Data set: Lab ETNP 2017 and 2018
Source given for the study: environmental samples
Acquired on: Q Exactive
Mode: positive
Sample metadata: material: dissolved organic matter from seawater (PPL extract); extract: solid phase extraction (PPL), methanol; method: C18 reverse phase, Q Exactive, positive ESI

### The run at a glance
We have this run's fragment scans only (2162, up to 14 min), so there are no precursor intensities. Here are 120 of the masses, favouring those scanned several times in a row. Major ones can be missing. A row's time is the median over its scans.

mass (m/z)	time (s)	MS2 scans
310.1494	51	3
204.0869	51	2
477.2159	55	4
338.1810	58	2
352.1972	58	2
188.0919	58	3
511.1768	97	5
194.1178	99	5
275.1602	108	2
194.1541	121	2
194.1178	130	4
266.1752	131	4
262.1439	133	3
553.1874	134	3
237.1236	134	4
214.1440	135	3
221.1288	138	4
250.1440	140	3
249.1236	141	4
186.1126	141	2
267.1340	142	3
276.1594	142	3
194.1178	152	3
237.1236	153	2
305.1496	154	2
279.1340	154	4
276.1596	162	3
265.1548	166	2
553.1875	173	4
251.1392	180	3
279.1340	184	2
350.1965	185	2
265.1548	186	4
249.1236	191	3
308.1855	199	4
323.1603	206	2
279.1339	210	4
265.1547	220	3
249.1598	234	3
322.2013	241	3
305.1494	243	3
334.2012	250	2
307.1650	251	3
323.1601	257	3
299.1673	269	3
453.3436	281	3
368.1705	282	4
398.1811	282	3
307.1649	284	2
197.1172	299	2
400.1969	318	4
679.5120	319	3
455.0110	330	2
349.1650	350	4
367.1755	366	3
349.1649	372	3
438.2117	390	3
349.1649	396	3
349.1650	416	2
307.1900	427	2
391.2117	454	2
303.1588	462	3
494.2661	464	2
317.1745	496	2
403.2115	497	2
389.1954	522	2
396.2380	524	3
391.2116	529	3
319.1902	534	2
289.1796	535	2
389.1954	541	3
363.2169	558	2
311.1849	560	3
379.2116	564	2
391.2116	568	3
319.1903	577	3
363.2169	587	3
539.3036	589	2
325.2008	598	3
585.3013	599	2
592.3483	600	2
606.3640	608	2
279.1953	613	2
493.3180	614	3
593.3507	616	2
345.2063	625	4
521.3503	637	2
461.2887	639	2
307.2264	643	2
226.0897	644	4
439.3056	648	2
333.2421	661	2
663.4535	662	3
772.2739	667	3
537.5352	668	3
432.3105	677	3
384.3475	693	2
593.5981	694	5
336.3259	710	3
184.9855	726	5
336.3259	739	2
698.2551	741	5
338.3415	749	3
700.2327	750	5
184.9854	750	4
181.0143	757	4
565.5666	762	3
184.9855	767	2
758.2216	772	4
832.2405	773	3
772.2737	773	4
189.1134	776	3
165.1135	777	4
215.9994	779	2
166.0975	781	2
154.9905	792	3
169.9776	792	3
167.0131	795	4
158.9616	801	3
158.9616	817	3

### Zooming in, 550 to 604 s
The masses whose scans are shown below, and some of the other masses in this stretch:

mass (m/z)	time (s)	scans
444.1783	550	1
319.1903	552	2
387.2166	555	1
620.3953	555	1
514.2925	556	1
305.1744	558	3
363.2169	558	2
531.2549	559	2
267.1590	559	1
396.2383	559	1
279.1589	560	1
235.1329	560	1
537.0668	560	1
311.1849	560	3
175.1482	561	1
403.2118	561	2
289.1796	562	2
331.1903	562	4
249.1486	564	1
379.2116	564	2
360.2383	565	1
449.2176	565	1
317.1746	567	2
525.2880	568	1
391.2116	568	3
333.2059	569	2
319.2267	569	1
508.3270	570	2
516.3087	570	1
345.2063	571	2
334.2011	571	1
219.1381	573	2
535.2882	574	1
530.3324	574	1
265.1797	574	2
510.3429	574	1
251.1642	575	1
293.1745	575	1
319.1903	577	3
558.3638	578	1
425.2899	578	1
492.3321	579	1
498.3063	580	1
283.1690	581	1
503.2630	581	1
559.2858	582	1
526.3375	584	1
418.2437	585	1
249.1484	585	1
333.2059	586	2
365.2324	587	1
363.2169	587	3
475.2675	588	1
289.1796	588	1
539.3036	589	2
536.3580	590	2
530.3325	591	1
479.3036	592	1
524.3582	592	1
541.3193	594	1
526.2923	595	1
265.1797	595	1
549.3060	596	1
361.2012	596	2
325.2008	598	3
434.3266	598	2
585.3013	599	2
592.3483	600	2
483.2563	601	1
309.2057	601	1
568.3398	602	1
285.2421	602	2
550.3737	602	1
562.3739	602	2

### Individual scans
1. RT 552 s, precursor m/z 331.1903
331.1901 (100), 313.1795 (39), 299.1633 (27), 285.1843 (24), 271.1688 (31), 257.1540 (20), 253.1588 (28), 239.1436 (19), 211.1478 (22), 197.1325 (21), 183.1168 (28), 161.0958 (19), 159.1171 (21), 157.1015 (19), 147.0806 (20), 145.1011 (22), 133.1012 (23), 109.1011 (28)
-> The ion is C20H27O4+.
Peak formulas, by exact mass:
- m/z 109.1011 C8H13+
- m/z 147.0806 C10H11O+
- m/z 157.1015 C12H13+
- m/z 159.1171 C12H15+
- m/z 161.0958 C11H13O+
- m/z 183.1168 C14H15+
- m/z 197.1325 C15H17+
- m/z 211.1478 C16H19+
- m/z 239.1436 C17H19O+ loss of C3H8O3
- m/z 253.1588 C18H21O+ loss of C2H6O3
- m/z 257.1540 C17H21O2+ loss of C3H6O2
- m/z 271.1688 C18H23O2+ loss of C2H4O2
- m/z 285.1843 C19H25O2+ loss of CH2O2
- m/z 299.1633 C19H23O3+ loss of CH4O
- m/z 313.1795 C20H25O3+ loss of H2O
- m/z 331.1901 C20H27O4+ (precursor)

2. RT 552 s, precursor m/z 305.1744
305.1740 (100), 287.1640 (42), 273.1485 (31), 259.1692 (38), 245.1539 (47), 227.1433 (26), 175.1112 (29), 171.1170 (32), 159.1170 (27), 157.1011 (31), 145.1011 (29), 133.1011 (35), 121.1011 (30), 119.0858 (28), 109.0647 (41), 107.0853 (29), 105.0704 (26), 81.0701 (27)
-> The ion is C18H25O4+.
Peak formulas, by exact mass:
- m/z 81.0701 C6H9+
- m/z 105.0704 C8H9+
- m/z 107.0853 C8H11+
- m/z 109.0647 C7H9O+
- m/z 119.0858 C9H11+
- m/z 157.1011 C12H13+
- m/z 159.1170 C12H15+
- m/z 171.1170 C13H15+
- m/z 175.1112 C12H15O+
- m/z 227.1433 C16H19O+ loss of C2H6O3
- m/z 245.1539 C16H21O2+ loss of C2H4O2
- m/z 259.1692 C17H23O2+ loss of CH2O2
- m/z 273.1485 C17H21O3+ loss of CH4O
- m/z 287.1640 C18H23O3+ loss of H2O
- m/z 305.1740 C18H25O4+ (precursor)

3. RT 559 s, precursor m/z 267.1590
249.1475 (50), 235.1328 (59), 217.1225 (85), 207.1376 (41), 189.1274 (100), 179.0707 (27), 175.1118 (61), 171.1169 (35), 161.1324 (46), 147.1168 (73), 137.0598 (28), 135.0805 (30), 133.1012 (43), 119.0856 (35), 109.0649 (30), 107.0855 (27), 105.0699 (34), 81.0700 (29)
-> The ion is C15H23O4+.
Peak formulas, by exact mass:
- m/z 81.0700 C6H9+
- m/z 105.0699 C8H9+
- m/z 107.0855 C8H11+
- m/z 109.0649 C7H9O+
- m/z 119.0856 C9H11+
- m/z 137.0598 C8H9O2+
- m/z 147.1168 C11H15+
- m/z 161.1324 C12H17+
- m/z 171.1169 C13H15+
- m/z 175.1118 C12H15O+ loss of C3H8O3
- m/z 179.0707 C10H11O3+ loss of C5H12O
- m/z 189.1274 C13H17O+ loss of C2H6O3
- m/z 207.1376 C13H19O2+ loss of C2H4O2
- m/z 217.1225 C14H17O2+
- m/z 235.1328 C14H19O3+ loss of CH4O
- m/z 249.1475 C15H21O3+ loss of H2O

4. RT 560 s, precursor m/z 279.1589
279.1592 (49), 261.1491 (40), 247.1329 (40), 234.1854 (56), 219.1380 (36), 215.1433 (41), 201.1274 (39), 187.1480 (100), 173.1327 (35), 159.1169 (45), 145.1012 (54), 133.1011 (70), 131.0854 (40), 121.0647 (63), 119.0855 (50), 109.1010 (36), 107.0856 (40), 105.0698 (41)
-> The ion is C16H23O4+.
Peak formulas, by exact mass:
- m/z 105.0698 C8H9+
- m/z 107.0856 C8H11+
- m/z 109.1010 C8H13+
- m/z 119.0855 C9H11+
- m/z 121.0647 C8H9O+
- m/z 131.0854 C10H11+
- m/z 159.1169 C12H15+
- m/z 173.1327 C13H17+
- m/z 187.1480 C14H19+ loss of C2H4O4
- m/z 201.1274 C14H17O+ loss of C2H6O3
- m/z 215.1433 C15H19O+ loss of CH2O2 + H2O
- m/z 219.1380 C14H19O2+ loss of C2H4O2
- m/z 247.1329 C15H19O3+ loss of CH4O
- m/z 261.1491 C16H21O3+ loss of H2O
- m/z 279.1592 C16H23O4+ (precursor)

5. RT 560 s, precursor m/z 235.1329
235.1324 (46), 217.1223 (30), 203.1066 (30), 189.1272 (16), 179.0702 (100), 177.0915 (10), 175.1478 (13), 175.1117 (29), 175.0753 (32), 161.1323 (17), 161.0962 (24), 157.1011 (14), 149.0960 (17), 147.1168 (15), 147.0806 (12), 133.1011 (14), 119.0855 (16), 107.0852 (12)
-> The ion is C14H19O3+.
Peak formulas, by exact mass:
- m/z 107.0852 C8H11+
- m/z 119.0855 C9H11+
- m/z 147.0806 C10H11O+ loss of C4H8O2
- m/z 147.1168 C11H15+ loss of C3H4O3
- m/z 149.0960 C10H13O+ loss of C4H6O2
- m/z 157.1011 C12H13+ loss of C2H6O3
- m/z 161.0962 C11H13O+ loss of C3H6O2
- m/z 161.1323 C12H17+ loss of C2H2O3
- m/z 175.0753 C11H11O2+ loss of C3H8O
- m/z 175.1117 C12H15O+ loss of C2H4O2
- m/z 177.0915 C11H13O2+ loss of C3H6O
- m/z 179.0702 C10H11O3+ loss of C4H8
- m/z 189.1272 C13H17O+ loss of CH2O2
- m/z 203.1066 C13H15O2+ loss of CH4O
- m/z 217.1223 C14H17O2+ loss of H2O
- m/z 235.1324 C14H19O3+ (precursor)

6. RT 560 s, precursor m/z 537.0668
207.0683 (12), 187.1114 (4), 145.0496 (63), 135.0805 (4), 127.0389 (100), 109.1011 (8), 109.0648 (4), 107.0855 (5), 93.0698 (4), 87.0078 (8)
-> Formula candidates: C26H17O13+, score 0.74; C14H21N2O20+, score 0.15. If C26H17O13+: fragments: 127.0389 C6H7O3+, 87.0078 C3H3O3+.

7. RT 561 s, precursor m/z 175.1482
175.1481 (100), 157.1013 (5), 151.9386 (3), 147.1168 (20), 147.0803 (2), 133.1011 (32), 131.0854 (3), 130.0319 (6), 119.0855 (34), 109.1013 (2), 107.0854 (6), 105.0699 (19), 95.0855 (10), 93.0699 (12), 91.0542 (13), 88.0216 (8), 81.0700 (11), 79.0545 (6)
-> The ion is C13H19+. Possibly formed in the source.
Peak formulas, by exact mass:
- m/z 79.0545 C6H7+ loss of C7H12
- m/z 81.0700 C6H9+ loss of C7H10
- m/z 91.0542 C7H7+ loss of C6H12
- m/z 93.0699 C7H9+ loss of C6H10
- m/z 95.0855 C7H11+ loss of C6H8
- m/z 105.0699 C8H9+ loss of C5H10
- m/z 107.0854 C8H11+ loss of C5H8
- m/z 109.1013 C8H13+ loss of C5H6
- m/z 119.0855 C9H11+ loss of C4H8
- m/z 131.0854 C10H11+ loss of C3H8
- m/z 147.1168 C11H15+ loss of C2H4
- m/z 175.1481 C13H19+ (precursor)

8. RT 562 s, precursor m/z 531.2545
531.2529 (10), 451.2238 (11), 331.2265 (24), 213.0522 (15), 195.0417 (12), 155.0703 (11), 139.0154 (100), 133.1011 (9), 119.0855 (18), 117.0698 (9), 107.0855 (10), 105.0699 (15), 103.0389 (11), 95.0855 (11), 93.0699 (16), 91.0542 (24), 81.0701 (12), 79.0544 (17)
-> Low-mass fragments fit 155.0703 C8H11O3+, 119.0855 C9H11+, 117.0698 C9H9+, 107.0855 C8H11+, 105.0699 C8H9+, 103.0389 C4H7O3+, 95.0855 C7H11+, 93.0699 C7H9+, 91.0542 C7H7+, 81.0701 C6H9+, 79.0544 C6H7+. Often a marker: 91.0542 (benzyl or tropylium); isomers are possible. Formula candidates: C26H44O7PS+, score 0.12.

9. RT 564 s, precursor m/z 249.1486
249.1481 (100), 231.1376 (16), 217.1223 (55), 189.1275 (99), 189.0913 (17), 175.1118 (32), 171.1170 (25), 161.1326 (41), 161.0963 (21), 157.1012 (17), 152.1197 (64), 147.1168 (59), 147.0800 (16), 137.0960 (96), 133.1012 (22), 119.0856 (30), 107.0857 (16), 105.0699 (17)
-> The ion is C15H21O3+.
Peak formulas, by exact mass:
- m/z 105.0699 C8H9+
- m/z 107.0857 C8H11+
- m/z 119.0856 C9H11+
- m/z 137.0960 C9H13O+
- m/z 147.0800 C10H11O+
- m/z 147.1168 C11H15+
- m/z 157.1012 C12H13+ loss of C3H8O3
- m/z 161.0963 C11H13O+ loss of C4H8O2
- m/z 161.1326 C12H17+ loss of C3H4O3
- m/z 171.1170 C13H15+ loss of C2H6O3
- m/z 175.1118 C12H15O+ loss of C3H6O2
- m/z 189.0913 C12H13O2+ loss of C3H8O
- m/z 189.1275 C13H17O+ loss of C2H4O2
- m/z 217.1223 C14H17O2+ loss of CH4O
- m/z 231.1376 C15H19O2+ loss of H2O
- m/z 249.1481 C15H21O3+ (precursor)

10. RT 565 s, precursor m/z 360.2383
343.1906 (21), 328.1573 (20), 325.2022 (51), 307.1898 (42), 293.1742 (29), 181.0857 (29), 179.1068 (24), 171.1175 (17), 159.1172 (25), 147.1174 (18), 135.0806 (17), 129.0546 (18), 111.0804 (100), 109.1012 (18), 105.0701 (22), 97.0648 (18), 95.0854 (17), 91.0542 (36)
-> Best ion formula, uncertain: C18H34NO6+.
Peak formulas, by exact mass:
- m/z 91.0542 C7H7+
- m/z 95.0854 C7H11+
- m/z 97.0648 C6H9O+
- m/z 105.0701 C8H9+
- m/z 109.1012 C8H13+
- m/z 111.0804 C7H11O+
- m/z 129.0546 C6H9O3+
- m/z 147.1174 C11H15+
- m/z 159.1172 C12H15+
- m/z 171.1175 C13H15+
- m/z 179.1068 C11H15O2+
- m/z 181.0857 C10H13O3+
- m/z 293.1742 C17H25O4+
- m/z 307.1898 C18H27O4+ loss of 2 H2O + NH3
- m/z 325.2022 C18H29O5+ loss of H2O + NH3

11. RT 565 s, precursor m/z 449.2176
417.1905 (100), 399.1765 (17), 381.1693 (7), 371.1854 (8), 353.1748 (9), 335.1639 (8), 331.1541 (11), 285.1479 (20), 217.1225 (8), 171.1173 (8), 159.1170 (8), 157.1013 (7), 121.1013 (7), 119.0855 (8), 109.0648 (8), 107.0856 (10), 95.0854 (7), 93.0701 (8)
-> C24H33O8+; most likely C24H32O8 as [M+H]+. No structure assigned.
Peak formulas, by exact mass:
- m/z 93.0701 C7H9+
- m/z 95.0854 C7H11+
- m/z 107.0856 C8H11+
- m/z 109.0648 C7H9O+
- m/z 119.0855 C9H11+
- m/z 157.1013 C12H13+
- m/z 159.1170 C12H15+
- m/z 171.1173 C13H15+
- m/z 217.1225 C14H17O2+
- m/z 285.1479 C18H21O3+
- m/z 331.1541 C19H23O5+
- m/z 335.1639 C22H23O3+
- m/z 353.1748 C22H25O4+
- m/z 371.1854 C22H27O5+ loss of C2H6O3
- m/z 381.1693 C23H25O5+
- m/z 417.1905 C23H29O7+ loss of CH4O

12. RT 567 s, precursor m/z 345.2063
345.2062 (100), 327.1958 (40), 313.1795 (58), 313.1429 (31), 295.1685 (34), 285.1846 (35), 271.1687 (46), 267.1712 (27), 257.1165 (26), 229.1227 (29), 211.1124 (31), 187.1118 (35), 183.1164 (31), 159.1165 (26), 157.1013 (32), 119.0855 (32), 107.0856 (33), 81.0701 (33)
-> The ion is C21H29O4+.
Peak formulas, by exact mass:
- m/z 81.0701 C6H9+
- m/z 107.0856 C8H11+
- m/z 119.0855 C9H11+
- m/z 157.1013 C12H13+
- m/z 159.1165 C12H15+
- m/z 183.1164 C14H15+
- m/z 187.1118 C13H15O+
- m/z 211.1124 C15H15O+
- m/z 229.1227 C15H17O2+
- m/z 257.1165 C16H17O3+ loss of C5H12O
- m/z 271.1687 C18H23O2+ loss of C3H6O2
- m/z 285.1846 C19H25O2+ loss of C2H4O2
- m/z 295.1685 C20H23O2+
- m/z 313.1795 C20H25O3+ loss of CH4O
- m/z 327.1958 C21H27O3+ loss of H2O
- m/z 345.2062 C21H29O4+ (precursor)

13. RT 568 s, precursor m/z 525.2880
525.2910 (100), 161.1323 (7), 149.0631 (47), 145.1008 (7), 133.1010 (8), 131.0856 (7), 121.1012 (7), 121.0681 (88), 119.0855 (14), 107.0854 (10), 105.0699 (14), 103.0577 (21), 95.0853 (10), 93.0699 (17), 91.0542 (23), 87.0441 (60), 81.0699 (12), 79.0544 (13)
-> Formula candidates: C28H45O7S+, score 0.82. If right, neutral C28H44O7S, [M+H]+. If C28H45O7S+: peaks explained: 161.1323 C12H17+, 149.0631 C6H13O2S+, 131.0856 C10H11+, 121.0681 C5H13OS+, 119.0855 C9H11+, 107.0854 C8H11+, 105.0699 C8H9+, 103.0577 C5H11S+, 95.0853 C7H11+, 93.0699 C7H9+, 91.0542 C7H7+, 87.0441 C4H7O2+, 81.0699 C6H9+, 79.0544 C6H7+.

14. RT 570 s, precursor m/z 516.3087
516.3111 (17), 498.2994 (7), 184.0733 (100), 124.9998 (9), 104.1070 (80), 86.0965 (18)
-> Level 3: LPC 18:4 | C26H46NO7P | [M+H]+.
Peak formulas, by exact mass:
- m/z 86.0965 C5H12N+
- m/z 104.1070 C5H14NO+
- m/z 124.9998 C2H6O4P+
- m/z 184.0733 C5H15NO4P+
- m/z 498.2994 C26H45NO6P+ loss of H2O
- m/z 516.3111 C26H47NO7P+ (precursor)

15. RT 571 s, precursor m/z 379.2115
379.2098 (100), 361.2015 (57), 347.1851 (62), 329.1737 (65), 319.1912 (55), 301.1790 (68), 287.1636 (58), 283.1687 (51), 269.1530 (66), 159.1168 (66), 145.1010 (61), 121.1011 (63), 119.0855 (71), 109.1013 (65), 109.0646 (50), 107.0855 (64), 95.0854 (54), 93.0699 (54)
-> C21H31O6+; most likely C21H30O6 as [M+H]+. No structure assigned.
Peak formulas, by exact mass:
- m/z 93.0699 C7H9+
- m/z 95.0854 C7H11+
- m/z 107.0855 C8H11+
- m/z 109.0646 C7H9O+
- m/z 109.1013 C8H13+
- m/z 119.0855 C9H11+
- m/z 159.1168 C12H15+
- m/z 269.1530 C18H21O2+
- m/z 283.1687 C19H23O2+
- m/z 287.1636 C18H23O3+ loss of C3H8O3
- m/z 301.1790 C19H25O3+ loss of C2H6O3
- m/z 319.1912 C19H27O4+ loss of C2H4O2
- m/z 329.1737 C20H25O4+
- m/z 347.1851 C20H27O5+ loss of CH4O
- m/z 361.2015 C21H29O5+ loss of H2O
- m/z 379.2098 C21H31O6+ (precursor)

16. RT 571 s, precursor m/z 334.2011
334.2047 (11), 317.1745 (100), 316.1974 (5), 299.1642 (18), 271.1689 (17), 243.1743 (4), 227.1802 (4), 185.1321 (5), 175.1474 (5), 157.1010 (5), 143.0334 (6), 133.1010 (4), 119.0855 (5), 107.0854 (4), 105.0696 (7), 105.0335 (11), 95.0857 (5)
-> C19H28NO4+; most likely C19H24O4 as [M+NH4]+. No structure assigned.
Peak formulas, by exact mass:
- m/z 95.0857 C7H11+
- m/z 105.0335 C7H5O+
- m/z 105.0696 C8H9+
- m/z 107.0854 C8H11+
- m/z 119.0855 C9H11+
- m/z 143.0334 C6H7O4+
- m/z 157.1010 C12H13+
- m/z 175.1474 C13H19+
- m/z 185.1321 C14H17+
- m/z 227.1802 C17H23+
- m/z 243.1743 C17H23O+ loss of C2H5NO3
- m/z 271.1689 C18H23O2+ loss of CH5NO2
- m/z 299.1642 C19H23O3+ loss of H2O + NH3
- m/z 317.1745 C19H25O4+ loss of NH3
- m/z 334.2047 C19H28NO4+ (precursor)

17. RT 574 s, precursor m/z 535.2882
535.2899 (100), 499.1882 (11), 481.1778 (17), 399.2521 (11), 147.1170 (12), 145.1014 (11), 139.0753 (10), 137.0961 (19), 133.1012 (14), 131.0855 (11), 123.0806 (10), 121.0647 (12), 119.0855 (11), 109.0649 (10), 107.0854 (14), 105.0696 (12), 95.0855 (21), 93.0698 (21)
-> C27H44NaO9+; most likely C27H44O9 as [M+Na]+. No structure assigned. This ion alone may not settle the call.
Peak formulas, by exact mass:
- m/z 93.0698 C7H9+
- m/z 95.0855 C7H11+
- m/z 105.0696 C8H9+
- m/z 107.0854 C8H11+
- m/z 109.0649 C7H9O+
- m/z 119.0855 C9H11+
- m/z 121.0647 C8H9O+
- m/z 123.0806 C8H11O+
- m/z 131.0855 C10H11+
- m/z 137.0961 C9H13O+
- m/z 139.0753 C8H11O2+
- m/z 147.1170 C11H15+
- m/z 535.2899 C27H44NaO9+ (precursor)

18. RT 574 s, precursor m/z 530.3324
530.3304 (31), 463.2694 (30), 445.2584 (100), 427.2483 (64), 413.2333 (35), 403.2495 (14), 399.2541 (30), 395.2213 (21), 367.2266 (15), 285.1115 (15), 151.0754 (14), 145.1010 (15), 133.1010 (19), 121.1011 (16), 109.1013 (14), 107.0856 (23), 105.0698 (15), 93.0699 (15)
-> Elutes with scan 17, and together they fit one molecule, C27H44O9, as [M+Na]+ there and [M+NH4]+ here. The ion is then C27H48NO9+.
Peak formulas, by exact mass:
- m/z 93.0699 C7H9+
- m/z 105.0698 C8H9+
- m/z 107.0856 C8H11+
- m/z 109.1013 C8H13+
- m/z 151.0754 C9H11O2+
- m/z 285.1115 C17H17O4+
- m/z 367.2266 C24H31O3+
- m/z 399.2541 C25H35O4+
- m/z 403.2495 C24H35O5+
- m/z 413.2333 C25H33O5+
- m/z 427.2483 C26H35O5+
- m/z 445.2584 C26H37O6+
- m/z 463.2694 C26H39O7+
- m/z 530.3304 C27H48NO9+ (precursor)

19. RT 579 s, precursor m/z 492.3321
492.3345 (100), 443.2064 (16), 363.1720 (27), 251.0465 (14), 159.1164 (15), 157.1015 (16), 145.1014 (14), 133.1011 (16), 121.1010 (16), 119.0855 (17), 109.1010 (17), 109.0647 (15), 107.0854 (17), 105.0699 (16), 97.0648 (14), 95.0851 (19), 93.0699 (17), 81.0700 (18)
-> Best ion formula, uncertain: C28H46NO6+.
Peak formulas, by exact mass:
- m/z 81.0700 C6H9+
- m/z 93.0699 C7H9+
- m/z 95.0851 C7H11+
- m/z 97.0648 C6H9O+
- m/z 105.0699 C8H9+
- m/z 107.0854 C8H11+
- m/z 109.0647 C7H9O+
- m/z 109.1010 C8H13+
- m/z 119.0855 C9H11+
- m/z 157.1015 C12H13+
- m/z 159.1164 C12H15+
- m/z 492.3345 C28H46NO6+ (precursor)

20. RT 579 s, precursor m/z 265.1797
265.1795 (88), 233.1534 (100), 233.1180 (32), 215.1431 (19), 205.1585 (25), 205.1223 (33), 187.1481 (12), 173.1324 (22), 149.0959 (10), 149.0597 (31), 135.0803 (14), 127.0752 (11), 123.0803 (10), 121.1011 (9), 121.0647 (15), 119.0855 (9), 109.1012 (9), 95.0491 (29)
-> C16H25O3+; most likely C16H24O3 as [M+H]+. No structure assigned.
Peak formulas, by exact mass:
- m/z 95.0491 C6H7O+
- m/z 109.1012 C8H13+
- m/z 119.0855 C9H11+
- m/z 121.0647 C8H9O+
- m/z 123.0803 C8H11O+
- m/z 127.0752 C7H11O2+
- m/z 149.0597 C9H9O2+
- m/z 149.0959 C10H13O+
- m/z 173.1324 C13H17+ loss of C3H8O3
- m/z 187.1481 C14H19+ loss of C2H6O3
- m/z 205.1223 C13H17O2+ loss of C3H8O
- m/z 205.1585 C14H21O+ loss of C2H4O2
- m/z 215.1431 C15H19O+
- m/z 233.1534 C15H21O2+ loss of CH4O
- m/z 265.1795 C16H25O3+ (precursor)

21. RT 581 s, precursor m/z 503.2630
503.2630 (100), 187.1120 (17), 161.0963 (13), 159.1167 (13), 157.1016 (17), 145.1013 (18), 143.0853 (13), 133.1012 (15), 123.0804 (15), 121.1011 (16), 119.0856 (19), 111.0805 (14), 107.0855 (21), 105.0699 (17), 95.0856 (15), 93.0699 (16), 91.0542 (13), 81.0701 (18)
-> C26H40NaO8+; most likely C26H40O8 as [M+Na]+. No structure assigned. This ion alone may not settle the call.
Peak formulas, by exact mass:
- m/z 81.0701 C6H9+
- m/z 91.0542 C7H7+
- m/z 93.0699 C7H9+
- m/z 95.0856 C7H11+
- m/z 105.0699 C8H9+
- m/z 107.0855 C8H11+
- m/z 111.0805 C7H11O+
- m/z 119.0856 C9H11+
- m/z 123.0804 C8H11O+
- m/z 143.0853 C11H11+
- m/z 157.1016 C12H13+
- m/z 159.1167 C12H15+
- m/z 161.0963 C11H13O+
- m/z 187.1120 C13H15O+
- m/z 503.2630 C26H40NaO8+ (precursor)

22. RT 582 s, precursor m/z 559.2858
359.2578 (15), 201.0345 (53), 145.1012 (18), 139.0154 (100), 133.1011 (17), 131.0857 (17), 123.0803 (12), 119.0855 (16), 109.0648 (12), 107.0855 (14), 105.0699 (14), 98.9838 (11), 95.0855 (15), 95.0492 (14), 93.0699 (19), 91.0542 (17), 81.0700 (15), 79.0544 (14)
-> Best ion formula, uncertain: C28H48O7PS+.
Peak formulas, by exact mass:
- m/z 79.0544 C6H7+
- m/z 81.0700 C6H9+
- m/z 91.0542 C7H7+
- m/z 93.0699 C7H9+
- m/z 95.0492 C6H7O+
- m/z 95.0855 C7H11+
- m/z 98.9838 H4O4P+
- m/z 105.0699 C8H9+
- m/z 107.0855 C8H11+
- m/z 109.0648 C7H9O+
- m/z 119.0855 C9H11+
- m/z 123.0803 C8H11O+
- m/z 131.0857 C10H11+
- m/z 139.0154 C3H8O4P+
- m/z 201.0345 C5H14O4PS+
- m/z 359.2578 C23H35O3+

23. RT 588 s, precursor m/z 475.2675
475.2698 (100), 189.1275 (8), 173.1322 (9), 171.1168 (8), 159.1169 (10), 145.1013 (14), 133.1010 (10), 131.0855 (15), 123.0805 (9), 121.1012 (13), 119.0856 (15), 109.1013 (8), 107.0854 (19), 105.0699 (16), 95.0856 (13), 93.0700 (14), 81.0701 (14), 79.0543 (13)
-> Low-mass fragments fit 173.1322 C13H17+, 171.1168 C13H15+, 159.1169 C12H15+, 131.0855 C10H11+, 123.0805 C8H11O+, 119.0856 C9H11+, 109.1013 C8H13+, 107.0854 C8H11+, 105.0699 C8H9+, 95.0856 C7H11+, 93.0700 C7H9+, 81.0701 C6H9+, 79.0543 C6H7+. Formula candidates: C27H39O7+, score 0.29.

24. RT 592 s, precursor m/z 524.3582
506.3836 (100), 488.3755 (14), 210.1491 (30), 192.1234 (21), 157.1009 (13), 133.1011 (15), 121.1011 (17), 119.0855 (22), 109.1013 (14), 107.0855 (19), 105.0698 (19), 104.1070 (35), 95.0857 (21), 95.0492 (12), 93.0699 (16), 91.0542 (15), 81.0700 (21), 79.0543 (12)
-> The ion is C29H50NO7+. This scan alone may not settle the call.
Peak formulas, by exact mass:
- m/z 79.0543 C6H7+
- m/z 81.0700 C6H9+
- m/z 91.0542 C7H7+
- m/z 93.0699 C7H9+
- m/z 95.0492 C6H7O+
- m/z 95.0857 C7H11+
- m/z 104.1070 C5H14NO+
- m/z 105.0698 C8H9+
- m/z 107.0855 C8H11+
- m/z 109.1013 C8H13+
- m/z 119.0855 C9H11+
- m/z 157.1009 C12H13+
- m/z 192.1234 C8H18NO4+
- m/z 210.1491 C12H20NO2+

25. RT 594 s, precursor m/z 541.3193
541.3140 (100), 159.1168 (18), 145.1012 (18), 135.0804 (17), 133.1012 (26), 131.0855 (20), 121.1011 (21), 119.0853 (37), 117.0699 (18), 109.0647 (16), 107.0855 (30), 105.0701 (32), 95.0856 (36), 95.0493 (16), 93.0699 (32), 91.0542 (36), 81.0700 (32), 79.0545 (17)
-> Low-mass fragments fit 159.1168 C12H15+, 131.0855 C10H11+, 119.0853 C9H11+, 117.0699 C9H9+, 109.0647 C7H9O+, 107.0855 C8H11+, 105.0701 C8H9+, 95.0856 C7H11+, 95.0493 C6H7O+, 93.0699 C7H9+, 91.0542 C7H7+, 81.0700 C6H9+, 79.0545 C6H7+. Often a marker: 91.0542 (benzyl or tropylium); isomers are possible. Formula candidates: C29H49O7S+, score 0.31.

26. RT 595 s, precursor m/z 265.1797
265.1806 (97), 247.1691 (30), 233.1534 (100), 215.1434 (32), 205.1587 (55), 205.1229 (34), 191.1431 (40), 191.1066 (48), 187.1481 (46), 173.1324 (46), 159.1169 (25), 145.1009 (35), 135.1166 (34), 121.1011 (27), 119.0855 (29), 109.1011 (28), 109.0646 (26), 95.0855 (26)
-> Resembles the [M+H-2H2O]+ spectrum of a known compound (COC(=O)C1=CC(O)C23OOC1CC2(C)CCC3C(C)C, m/z 261.1485); the precursor differs by +H4. That gives C16H25O3+. The formula is firmer than the structure.
Peak formulas, by exact mass:
- m/z 95.0855 C7H11+
- m/z 109.0646 C7H9O+
- m/z 109.1011 C8H13+
- m/z 119.0855 C9H11+
- m/z 135.1166 C10H15+
- m/z 159.1169 C12H15+
- m/z 173.1324 C13H17+ loss of C3H8O3
- m/z 187.1481 C14H19+ loss of C2H6O3
- m/z 191.1066 C12H15O2+ loss of C4H10O
- m/z 191.1431 C13H19O+ loss of C3H6O2
- m/z 205.1587 C14H21O+ loss of C2H4O2
- m/z 215.1434 C15H19O+
- m/z 233.1534 C15H21O2+ loss of CH4O
- m/z 247.1691 C16H23O2+ loss of H2O
- m/z 265.1806 C16H25O3+ (precursor)

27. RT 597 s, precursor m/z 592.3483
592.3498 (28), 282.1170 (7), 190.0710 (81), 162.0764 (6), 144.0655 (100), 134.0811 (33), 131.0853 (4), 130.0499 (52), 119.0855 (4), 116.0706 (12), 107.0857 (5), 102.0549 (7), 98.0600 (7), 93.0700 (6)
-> The ion is best explained as C32H50NO9+.
Peak formulas, by exact mass:
- m/z 93.0700 C7H9+
- m/z 98.0600 C5H8NO+
- m/z 102.0549 C4H8NO2+
- m/z 107.0857 C8H11+
- m/z 116.0706 C5H10NO2+
- m/z 119.0855 C9H11+
- m/z 130.0499 C5H8NO3+
- m/z 131.0853 C10H11+
- m/z 134.0811 C5H12NO3+
- m/z 144.0655 C6H10NO3+
- m/z 162.0764 C6H12NO4+
- m/z 190.0710 C7H12NO5+
- m/z 282.1170 C10H20NO8+
- m/z 592.3498 C32H50NO9+ (precursor)

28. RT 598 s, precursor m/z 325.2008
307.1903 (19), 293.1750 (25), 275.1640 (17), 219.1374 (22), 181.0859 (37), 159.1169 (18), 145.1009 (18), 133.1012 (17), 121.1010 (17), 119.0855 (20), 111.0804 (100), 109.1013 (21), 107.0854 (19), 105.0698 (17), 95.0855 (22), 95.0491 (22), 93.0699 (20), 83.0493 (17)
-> The ion is C18H29O5+.
Peak formulas, by exact mass:
- m/z 83.0493 C5H7O+
- m/z 93.0699 C7H9+
- m/z 95.0491 C6H7O+
- m/z 95.0855 C7H11+
- m/z 105.0698 C8H9+
- m/z 107.0854 C8H11+
- m/z 109.1013 C8H13+
- m/z 111.0804 C7H11O+
- m/z 119.0855 C9H11+
- m/z 159.1169 C12H15+
- m/z 181.0859 C10H13O3+
- m/z 219.1374 C14H19O2+
- m/z 275.1640 C17H23O3+
- m/z 293.1750 C17H25O4+ loss of CH4O
- m/z 307.1903 C18H27O4+ loss of H2O

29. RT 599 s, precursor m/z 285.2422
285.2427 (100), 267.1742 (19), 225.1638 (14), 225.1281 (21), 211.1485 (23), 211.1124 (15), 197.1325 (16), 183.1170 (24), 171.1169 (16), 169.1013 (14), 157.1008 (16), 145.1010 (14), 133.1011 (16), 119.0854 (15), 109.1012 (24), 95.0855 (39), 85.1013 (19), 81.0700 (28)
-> The ion is C17H33O3+.
Peak formulas, by exact mass:
- m/z 81.0700 C6H9+
- m/z 85.1013 C6H13+
- m/z 95.0855 C7H11+
- m/z 109.1012 C8H13+
- m/z 119.0854 C9H11+
- m/z 285.2427 C17H33O3+ (precursor)

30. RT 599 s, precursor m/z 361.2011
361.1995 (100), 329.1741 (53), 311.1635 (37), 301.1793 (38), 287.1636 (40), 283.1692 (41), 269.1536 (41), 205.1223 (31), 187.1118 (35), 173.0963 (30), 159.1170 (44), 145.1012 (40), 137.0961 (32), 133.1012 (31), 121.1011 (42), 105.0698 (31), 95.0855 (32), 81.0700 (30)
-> The ion is C21H29O5+.
Peak formulas, by exact mass:
- m/z 81.0700 C6H9+
- m/z 95.0855 C7H11+
- m/z 105.0698 C8H9+
- m/z 137.0961 C9H13O+
- m/z 159.1170 C12H15+
- m/z 173.0963 C12H13O+
- m/z 187.1118 C13H15O+
- m/z 205.1223 C13H17O2+
- m/z 269.1536 C18H21O2+ loss of C3H8O3
- m/z 283.1692 C19H23O2+ loss of C2H6O3
- m/z 287.1636 C18H23O3+ loss of C3H6O2
- m/z 301.1793 C19H25O3+ loss of C2H4O2
- m/z 311.1635 C20H23O3+
- m/z 329.1741 C20H25O4+ loss of CH4O
- m/z 361.1995 C21H29O5+ (precursor)

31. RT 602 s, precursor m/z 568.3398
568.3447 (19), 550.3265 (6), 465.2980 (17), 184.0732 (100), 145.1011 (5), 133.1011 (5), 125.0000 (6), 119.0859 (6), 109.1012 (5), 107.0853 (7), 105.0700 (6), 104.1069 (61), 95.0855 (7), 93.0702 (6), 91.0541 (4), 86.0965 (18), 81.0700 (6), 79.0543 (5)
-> Fragments are those of a lysophosphatidylcholine. Mass fits LPC 22:6, C30H50NO7P, as [M+H]+.
Peak formulas, by exact mass:
- m/z 79.0543 C6H7+
- m/z 81.0700 C6H9+
- m/z 86.0965 C5H12N+
- m/z 91.0541 C7H7+
- m/z 93.0702 C7H9+
- m/z 95.0855 C7H11+
- m/z 104.1069 C5H14NO+
- m/z 105.0700 C8H9+
- m/z 107.0853 C8H11+
- m/z 109.1012 C8H13+
- m/z 119.0859 C9H11+
- m/z 125.0000 C2H6O4P+
- m/z 184.0732 C5H15NO4P+
- m/z 550.3265 C30H49NO6P+ loss of H2O
- m/z 568.3447 C30H51NO7P+ (precursor)

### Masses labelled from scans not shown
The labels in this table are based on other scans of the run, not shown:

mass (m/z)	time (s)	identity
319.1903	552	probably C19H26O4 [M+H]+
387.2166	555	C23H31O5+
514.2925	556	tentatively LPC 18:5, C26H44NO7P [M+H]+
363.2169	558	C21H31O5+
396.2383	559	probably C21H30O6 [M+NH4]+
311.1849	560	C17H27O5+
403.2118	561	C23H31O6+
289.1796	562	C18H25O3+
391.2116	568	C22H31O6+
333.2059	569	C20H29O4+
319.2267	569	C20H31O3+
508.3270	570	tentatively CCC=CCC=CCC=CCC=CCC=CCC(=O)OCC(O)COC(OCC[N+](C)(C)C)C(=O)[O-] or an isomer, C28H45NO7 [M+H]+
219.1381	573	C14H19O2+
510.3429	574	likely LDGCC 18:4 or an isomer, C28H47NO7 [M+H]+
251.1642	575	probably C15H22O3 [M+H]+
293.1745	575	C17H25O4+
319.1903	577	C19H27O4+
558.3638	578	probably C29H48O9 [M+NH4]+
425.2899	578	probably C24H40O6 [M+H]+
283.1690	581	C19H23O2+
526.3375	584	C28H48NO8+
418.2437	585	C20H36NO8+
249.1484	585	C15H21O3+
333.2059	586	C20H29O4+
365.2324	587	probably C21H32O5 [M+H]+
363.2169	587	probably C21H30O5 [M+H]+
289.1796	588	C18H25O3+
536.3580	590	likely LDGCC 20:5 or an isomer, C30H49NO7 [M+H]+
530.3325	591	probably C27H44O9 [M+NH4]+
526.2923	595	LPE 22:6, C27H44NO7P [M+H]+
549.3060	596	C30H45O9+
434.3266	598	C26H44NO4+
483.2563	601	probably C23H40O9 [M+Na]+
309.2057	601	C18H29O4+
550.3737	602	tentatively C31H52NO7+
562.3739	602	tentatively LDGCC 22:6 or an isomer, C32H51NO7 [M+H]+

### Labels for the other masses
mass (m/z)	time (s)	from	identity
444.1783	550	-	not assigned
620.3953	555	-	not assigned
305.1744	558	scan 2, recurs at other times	C18H25O4+ (perhaps background, or a peak's tail)
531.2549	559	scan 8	not assigned
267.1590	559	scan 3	C15H23O4+
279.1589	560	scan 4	C16H23O4+
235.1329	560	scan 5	C14H19O3+
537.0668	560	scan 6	not assigned
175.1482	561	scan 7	C13H19+
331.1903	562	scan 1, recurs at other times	C20H27O4+ (perhaps background, or a peak's tail)
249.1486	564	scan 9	C15H21O3+
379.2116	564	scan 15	probably C21H30O6 [M+H]+
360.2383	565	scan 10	tentatively C18H34NO6+
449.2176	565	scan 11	probably C24H32O8 [M+H]+
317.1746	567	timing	probably [M+H]+ of the molecule that gives 334.2011 (C19H24O4)
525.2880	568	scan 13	not assigned
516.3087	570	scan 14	LPC 18:4, C26H46NO7P [M+H]+
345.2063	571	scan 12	C21H29O4+
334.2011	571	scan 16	probably C19H24O4 [M+NH4]+
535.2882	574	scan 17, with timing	probably [M+Na]+ of the molecule that gives 530.3324 (C27H44O9)
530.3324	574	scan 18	probably C27H44O9 [M+NH4]+
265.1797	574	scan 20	probably C16H24O3 [M+H]+
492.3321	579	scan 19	tentatively C28H46NO6+
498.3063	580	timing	probably [M+NH4]+ of the molecule that gives 503.2630 (C26H40O8)
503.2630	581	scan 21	probably C26H40O8 [M+Na]+
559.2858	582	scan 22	tentatively C28H48O7PS+
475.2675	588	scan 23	not assigned
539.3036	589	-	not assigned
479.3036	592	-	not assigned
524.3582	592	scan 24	probably C29H50NO7+
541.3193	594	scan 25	not assigned
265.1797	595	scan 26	C16H25O3+
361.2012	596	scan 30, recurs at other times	C21H29O5+ (perhaps background, or a peak's tail)
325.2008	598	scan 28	C18H29O5+
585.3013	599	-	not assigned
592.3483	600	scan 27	C32H50NO9+
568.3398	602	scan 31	LPC 22:6, C30H50NO7P [M+H]+
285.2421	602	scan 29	C17H33O3+

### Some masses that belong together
- At 571 s, 2 masses probably come from one molecule, C19H24O4: 334.2011 [M+NH4]+ and 317.1746 [M+H]+.
- At 574 s, 2 masses probably come from one molecule, C27H44O9: 530.3324 [M+NH4]+ and 535.2882 [M+Na]+.
- At 581 s, 2 masses probably come from one molecule, C26H40O8: 503.2630 [M+Na]+ and 498.3063 [M+NH4]+.